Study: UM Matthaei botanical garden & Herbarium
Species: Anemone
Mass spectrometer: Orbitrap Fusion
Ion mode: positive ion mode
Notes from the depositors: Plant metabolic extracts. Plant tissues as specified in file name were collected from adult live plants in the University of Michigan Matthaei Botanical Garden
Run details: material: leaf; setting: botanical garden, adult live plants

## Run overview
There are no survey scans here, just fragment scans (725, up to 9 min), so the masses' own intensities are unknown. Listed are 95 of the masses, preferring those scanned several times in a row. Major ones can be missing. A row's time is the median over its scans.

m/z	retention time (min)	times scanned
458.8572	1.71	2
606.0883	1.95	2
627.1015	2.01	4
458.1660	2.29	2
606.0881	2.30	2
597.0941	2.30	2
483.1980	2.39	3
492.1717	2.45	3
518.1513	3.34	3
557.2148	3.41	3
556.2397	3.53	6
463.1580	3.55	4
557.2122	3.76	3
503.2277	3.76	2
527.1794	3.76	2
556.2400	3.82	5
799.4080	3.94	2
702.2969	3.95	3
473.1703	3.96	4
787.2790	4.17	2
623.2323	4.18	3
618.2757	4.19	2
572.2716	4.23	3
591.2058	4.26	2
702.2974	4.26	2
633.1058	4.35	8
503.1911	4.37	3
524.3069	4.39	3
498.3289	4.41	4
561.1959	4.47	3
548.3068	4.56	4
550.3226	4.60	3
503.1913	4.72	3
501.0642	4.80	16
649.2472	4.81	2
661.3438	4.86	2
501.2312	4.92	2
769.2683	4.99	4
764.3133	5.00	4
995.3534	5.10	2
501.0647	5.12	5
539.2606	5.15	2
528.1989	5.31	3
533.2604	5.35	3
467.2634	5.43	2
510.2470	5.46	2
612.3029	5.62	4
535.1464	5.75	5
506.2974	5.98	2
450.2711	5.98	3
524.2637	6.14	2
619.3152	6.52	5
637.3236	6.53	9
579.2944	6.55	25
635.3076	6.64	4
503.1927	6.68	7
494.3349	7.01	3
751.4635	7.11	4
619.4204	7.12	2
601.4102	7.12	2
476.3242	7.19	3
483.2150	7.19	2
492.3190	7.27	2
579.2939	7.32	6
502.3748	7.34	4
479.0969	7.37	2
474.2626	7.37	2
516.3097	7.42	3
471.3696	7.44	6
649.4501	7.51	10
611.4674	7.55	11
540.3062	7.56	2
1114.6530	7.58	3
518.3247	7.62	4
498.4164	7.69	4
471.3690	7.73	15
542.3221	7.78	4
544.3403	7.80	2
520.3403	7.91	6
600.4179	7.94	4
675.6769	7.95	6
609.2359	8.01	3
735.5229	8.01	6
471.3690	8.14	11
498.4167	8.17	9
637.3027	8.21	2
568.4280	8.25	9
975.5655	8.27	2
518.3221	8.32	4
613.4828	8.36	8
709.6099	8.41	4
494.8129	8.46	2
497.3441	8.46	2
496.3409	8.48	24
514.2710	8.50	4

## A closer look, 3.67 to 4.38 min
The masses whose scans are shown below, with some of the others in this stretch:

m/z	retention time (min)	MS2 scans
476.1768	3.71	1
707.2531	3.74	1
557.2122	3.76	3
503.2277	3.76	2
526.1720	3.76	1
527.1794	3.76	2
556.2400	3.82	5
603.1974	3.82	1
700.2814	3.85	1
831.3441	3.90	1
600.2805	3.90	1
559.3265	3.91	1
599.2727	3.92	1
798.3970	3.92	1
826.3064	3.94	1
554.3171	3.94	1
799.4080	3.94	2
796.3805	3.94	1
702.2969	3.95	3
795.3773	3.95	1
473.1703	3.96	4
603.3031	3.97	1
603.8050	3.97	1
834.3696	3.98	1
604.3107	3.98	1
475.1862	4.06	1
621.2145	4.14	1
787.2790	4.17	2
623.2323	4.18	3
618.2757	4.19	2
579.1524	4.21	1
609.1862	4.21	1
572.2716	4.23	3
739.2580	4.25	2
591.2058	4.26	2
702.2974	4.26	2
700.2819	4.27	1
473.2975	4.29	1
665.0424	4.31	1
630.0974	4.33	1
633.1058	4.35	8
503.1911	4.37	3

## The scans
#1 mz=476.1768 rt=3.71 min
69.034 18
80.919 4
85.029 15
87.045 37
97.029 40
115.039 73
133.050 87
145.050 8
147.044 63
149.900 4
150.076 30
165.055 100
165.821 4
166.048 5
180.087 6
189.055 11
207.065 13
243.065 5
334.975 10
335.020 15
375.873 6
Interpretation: The ion is C20H30NO12+.
Annotated peaks:
  243.065: C14H11O4+
  207.065: C11H11O4+
  189.055: C11H9O3+
  180.087: C6H14NO5+
  165.055: C9H9O3+
  150.076: C5H12NO4+
  147.044: C9H7O2+
  145.050: C6H9O4+
  133.050: C5H9O4+
  115.039: C5H7O3+
  97.029: C5H5O2+
  87.045: C4H7O2+
  85.029: C4H5O2+
  69.034: C4H5O+

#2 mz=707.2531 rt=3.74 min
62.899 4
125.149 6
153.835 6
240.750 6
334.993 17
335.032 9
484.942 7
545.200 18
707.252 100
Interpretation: The ion is C32H44NaO16+.

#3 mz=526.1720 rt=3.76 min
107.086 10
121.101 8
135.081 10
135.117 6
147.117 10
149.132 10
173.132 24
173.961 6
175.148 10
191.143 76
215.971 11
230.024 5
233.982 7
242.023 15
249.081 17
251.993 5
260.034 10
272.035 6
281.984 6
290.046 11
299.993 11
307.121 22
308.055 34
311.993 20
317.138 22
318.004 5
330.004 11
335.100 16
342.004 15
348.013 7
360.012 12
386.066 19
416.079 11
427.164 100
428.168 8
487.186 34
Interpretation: Small ions: 173.132 C13H17+, 149.132 C11H17+, 147.117 C11H15+, 135.117 C10H15+, 135.081 C9H11O+, 121.101 C9H13+, 107.086 C8H11+. Formula: undetermined. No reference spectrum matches.

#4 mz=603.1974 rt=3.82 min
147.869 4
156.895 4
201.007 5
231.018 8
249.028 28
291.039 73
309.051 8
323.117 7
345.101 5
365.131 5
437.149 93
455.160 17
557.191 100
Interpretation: Precursor loses CH2O2 to 557.191. Ranked ion formulas (unconfirmed): C24H35N4O12S+, score 0.29. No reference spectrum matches.

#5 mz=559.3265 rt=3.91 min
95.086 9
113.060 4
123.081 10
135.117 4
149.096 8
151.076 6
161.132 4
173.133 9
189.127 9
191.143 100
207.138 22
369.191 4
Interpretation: Best ion formula, uncertain: C32H47O8+.
Annotated peaks:
  369.191: C19H29O7+
  207.138: C13H19O2+
  191.143: C13H19O+
  189.127: C13H17O+
  173.133: C13H17+
  161.132: C12H17+
  151.076: C9H11O2+
  149.096: C10H13O+
  135.117: C10H15+
  123.081: C8H11O+
  113.060: C6H9O2+
  95.086: C7H11+

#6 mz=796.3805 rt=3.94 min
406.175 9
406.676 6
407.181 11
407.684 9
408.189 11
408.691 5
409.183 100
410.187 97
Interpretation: Best ion formula, uncertain: C38H60NaO16+. What was isolated is the M+1 isotope of that ion.

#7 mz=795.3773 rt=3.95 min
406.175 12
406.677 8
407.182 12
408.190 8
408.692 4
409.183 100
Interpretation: Best ion formula, uncertain: C38H60NaO16+. This scan alone may not settle the call.
Annotated peaks:
  409.183: C19H30NaO8+

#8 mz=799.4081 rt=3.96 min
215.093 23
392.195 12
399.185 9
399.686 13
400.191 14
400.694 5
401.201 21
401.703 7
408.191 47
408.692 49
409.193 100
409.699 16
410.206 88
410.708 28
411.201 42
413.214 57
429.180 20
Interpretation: Best ion formula, uncertain: C38H64NaO16+. This scan alone may not settle the call.
Annotated peaks:
  413.214: C19H34NaO8+

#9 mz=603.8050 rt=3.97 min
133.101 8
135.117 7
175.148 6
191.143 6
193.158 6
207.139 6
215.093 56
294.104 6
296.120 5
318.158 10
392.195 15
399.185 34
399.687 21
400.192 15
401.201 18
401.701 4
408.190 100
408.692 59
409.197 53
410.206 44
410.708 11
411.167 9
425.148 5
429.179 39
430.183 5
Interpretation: Small ions: 135.117 C10H15+, 133.101 C10H13+. Formula: undetermined. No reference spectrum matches.

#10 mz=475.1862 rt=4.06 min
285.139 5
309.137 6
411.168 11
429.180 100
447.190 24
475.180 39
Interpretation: Formula: undetermined. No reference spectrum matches.

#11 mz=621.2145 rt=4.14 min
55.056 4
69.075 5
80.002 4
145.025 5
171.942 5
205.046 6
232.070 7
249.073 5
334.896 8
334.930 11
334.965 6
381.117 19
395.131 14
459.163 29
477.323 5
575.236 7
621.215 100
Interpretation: Best ion formula, uncertain: C28H38NaO14+. This scan alone may not settle the call.
Annotated peaks:
  621.215: C28H38NaO14+ (precursor)
  459.163: C22H28NaO9+
  395.131: C17H24NaO9+
  381.117: C16H22NaO9+
  249.073: C11H14NaO5+
  232.070: C11H13NaO4+•
Possible structures for C28H38O14 [M+Na]+ (probability):
  COc1cc(C(O)C(CO)Oc2c(OC)cc(C=CCOC3OC(CO)C(O)C(O)C3O)cc2OC)cc(OC)c1O 0.21
  none of these 0.79

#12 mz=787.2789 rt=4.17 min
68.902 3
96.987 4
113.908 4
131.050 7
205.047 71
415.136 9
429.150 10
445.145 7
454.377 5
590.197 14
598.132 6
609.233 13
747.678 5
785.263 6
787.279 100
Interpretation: Likely formula C37H48O17 ([M+Na]+, ion C37H48NaO17+). This scan alone may not settle the call.
Annotated peaks:
  787.279: C37H48NaO17+ (precursor)
  590.197: C27H35NaO13+•
  429.150: C30H21O3+
  415.136: C20H24NaO8+
  205.047: C9H10NaO4+
  131.050: C9H7O+

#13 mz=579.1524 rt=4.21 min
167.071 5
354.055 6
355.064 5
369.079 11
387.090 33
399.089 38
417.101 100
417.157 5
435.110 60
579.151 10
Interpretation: Precursor loses C6H10O5 to 417.101, C6H12O6 to 399.089. Formula: undetermined. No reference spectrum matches.

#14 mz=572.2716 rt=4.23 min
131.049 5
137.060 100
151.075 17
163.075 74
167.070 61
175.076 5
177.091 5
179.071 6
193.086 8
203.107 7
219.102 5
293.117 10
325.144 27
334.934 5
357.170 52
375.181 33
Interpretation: Likely formula C27H38O12 ([M+NH4]+, ion C27H42NO12+). Class: Lignan glycosides.
Annotated peaks:
  375.181: C21H27O6+
  219.102: C13H15O3+
  203.107: C13H15O2+
  193.086: C11H13O3+
  179.071: C10H11O3+
  177.091: C11H13O2+
  175.076: C11H11O2+
  167.070: C9H11O3+
  163.075: C10H11O2+
  151.075: C9H11O2+
  137.060: C8H9O2+
  131.049: C9H7O+
Possible structures for C27H38O12 [M+NH4]+ (probability):
  COc1cc(CC(COC2OC(CO)C(O)C(O)C2O)C(CO)Cc2cc(OC)c(O)c(OC)c2)ccc1O (in silico) 0.11
  COc1cc(CC(CO)C(COC2OC(CO)C(O)C(O)C2O)Cc2cc(OC)c(O)c(OC)c2)ccc1O (in silico) 0.06
  none of these 0.83

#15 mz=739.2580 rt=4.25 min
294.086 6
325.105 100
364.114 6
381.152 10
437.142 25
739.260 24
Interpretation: Ranked ion formulas (unconfirmed): C36H44NaO15+, score 0.58. Top candidate: [M+Na]+ of C36H44O15. Assuming C36H44NaO15+: assigned ions: 437.142 C19H26NaO10+, 381.152 C17H26NaO8+, 325.105 C17H18NaO5+. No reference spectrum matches.

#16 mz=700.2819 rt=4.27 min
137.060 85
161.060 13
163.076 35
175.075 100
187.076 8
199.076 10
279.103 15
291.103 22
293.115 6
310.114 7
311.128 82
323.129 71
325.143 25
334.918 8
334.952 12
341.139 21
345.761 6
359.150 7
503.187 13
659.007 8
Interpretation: Tentatively COc1cc(C2Oc3c(OC)cc(C=CCOC4OC(CO)C(O)C(O)C4O)cc3C2CO)ccc1OC1OC(CO)C(O)C(O)C1O or a related isomer (C32H42O16, [M+NH4]+). Class: 2-arylbenzofuran flavonoids.
Annotated peaks:
  359.150: C20H23O6+
  341.139: C20H21O5+
  323.129: C20H19O4+
  311.128: C19H19O4+
  310.114: C11H20NO9+
  291.103: C19H15O3+
  279.103: C18H15O3+
  199.076: C13H11O2+
  187.076: C12H11O2+
  175.075: C11H11O2+
  163.076: C10H11O2+
  161.060: C10H9O2+
  137.060: C8H9O2+

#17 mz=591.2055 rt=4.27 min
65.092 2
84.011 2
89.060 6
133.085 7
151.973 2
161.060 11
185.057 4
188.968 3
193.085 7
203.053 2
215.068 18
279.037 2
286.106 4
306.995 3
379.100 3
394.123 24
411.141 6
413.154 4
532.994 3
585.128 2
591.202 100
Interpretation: Precursor loses C6H12O6 to 411.141. Small ions: 89.060 C4H9O2+. Often a marker: 89.060 (polyethylene glycol unit); isomers are possible. Formula: undetermined. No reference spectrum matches.

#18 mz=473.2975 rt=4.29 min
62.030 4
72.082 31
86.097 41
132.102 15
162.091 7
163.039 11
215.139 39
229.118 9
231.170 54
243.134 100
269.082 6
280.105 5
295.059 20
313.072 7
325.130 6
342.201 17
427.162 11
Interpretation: Likely formula C22H40N4O7 ([M+H]+, ion C22H41N4O7+).
Annotated peaks:
  243.134: C11H19N2O4+
  231.170: C11H23N2O3+
  229.118: C10H17N2O4+
  215.139: C10H19N2O3+
  163.039: C9H7O3+
  162.091: C10H12NO+
  132.102: C6H14NO2+
  86.097: C5H12N+
  72.082: C4H10N+

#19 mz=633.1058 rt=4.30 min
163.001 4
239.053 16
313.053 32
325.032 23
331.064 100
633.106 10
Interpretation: Likely formula C26H26O17 ([M+Na]+, ion C26H26NaO17+). Class: Flavonoids.
Annotated peaks:
  633.106: C26H26NaO17+ (precursor)
  331.064: C11H16NaO10+
  325.032: C15H10NaO7+
  313.053: C11H14NaO9+
  239.053: C9H12NaO6+
  163.001: C6H4NaO4+
Possible structures for C26H26O17 [M+Na]+ (probability):
  O=C(O)C1OC(Oc2c(-c3ccc(O)c(O)c3)oc3cc(O)cc(O)c3c2=O)C(OC2OCC(O)(CO)C2O)C(O)C1O 0.13
  O=C(O)C1OC(Oc2c(-c3ccc(O)c(O)c3)oc3cc(O)cc(O)c3c2=O)C(OC2OCC(O)C(O)C2O)C(O)C1O 0.10
  none of these 0.77

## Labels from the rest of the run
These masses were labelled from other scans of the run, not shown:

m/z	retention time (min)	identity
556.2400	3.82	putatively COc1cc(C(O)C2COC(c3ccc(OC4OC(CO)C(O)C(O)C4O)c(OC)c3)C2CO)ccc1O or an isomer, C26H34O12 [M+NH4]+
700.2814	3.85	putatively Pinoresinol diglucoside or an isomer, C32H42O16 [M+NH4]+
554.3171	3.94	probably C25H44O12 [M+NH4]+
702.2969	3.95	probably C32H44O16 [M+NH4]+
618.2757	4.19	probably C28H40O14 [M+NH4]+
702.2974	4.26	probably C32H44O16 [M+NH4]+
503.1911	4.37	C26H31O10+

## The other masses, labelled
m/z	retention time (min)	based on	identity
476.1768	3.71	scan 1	C20H30NO12+
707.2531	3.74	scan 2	probably C32H44NaO16+
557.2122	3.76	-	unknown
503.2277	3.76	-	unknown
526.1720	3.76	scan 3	unknown
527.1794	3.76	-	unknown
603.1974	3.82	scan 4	unknown
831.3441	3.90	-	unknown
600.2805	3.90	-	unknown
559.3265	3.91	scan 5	tentatively C32H47O8+
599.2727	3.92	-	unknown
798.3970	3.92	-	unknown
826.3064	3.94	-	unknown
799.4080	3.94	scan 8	tentatively C38H64NaO16+
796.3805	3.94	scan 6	perhaps an isotope peak of C38H60NaO16+
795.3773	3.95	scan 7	tentatively C38H60NaO16+
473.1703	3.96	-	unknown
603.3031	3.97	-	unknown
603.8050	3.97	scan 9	unknown
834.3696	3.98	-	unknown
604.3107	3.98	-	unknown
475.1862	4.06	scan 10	unknown
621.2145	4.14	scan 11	tentatively C28H38NaO14+
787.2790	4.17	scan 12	probably C37H48O17 [M+Na]+
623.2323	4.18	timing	probably [M+Na]+ of the molecule that gives 618.2757 (C28H40O14)
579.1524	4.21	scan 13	unknown
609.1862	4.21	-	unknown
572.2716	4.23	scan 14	probably C27H38O12 [M+NH4]+
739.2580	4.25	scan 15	unknown
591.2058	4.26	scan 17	unknown
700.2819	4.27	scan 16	tentatively COc1cc(C2Oc3c(OC)cc(C=CCOC4OC(CO)C(O)C(O)C4O)cc3C2CO)ccc1OC1OC(CO)C(O)C(O)C1O or an isomer, C32H42O16 [M+NH4]+
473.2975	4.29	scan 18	probably C22H40N4O7 [M+H]+
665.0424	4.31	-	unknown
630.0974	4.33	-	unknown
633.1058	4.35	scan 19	probably C26H26O17 [M+Na]+

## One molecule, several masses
- At 4.19 min, 2 masses probably come from one molecule, C28H40O14: 618.2757 [M+NH4]+ and 623.2323 [M+Na]+.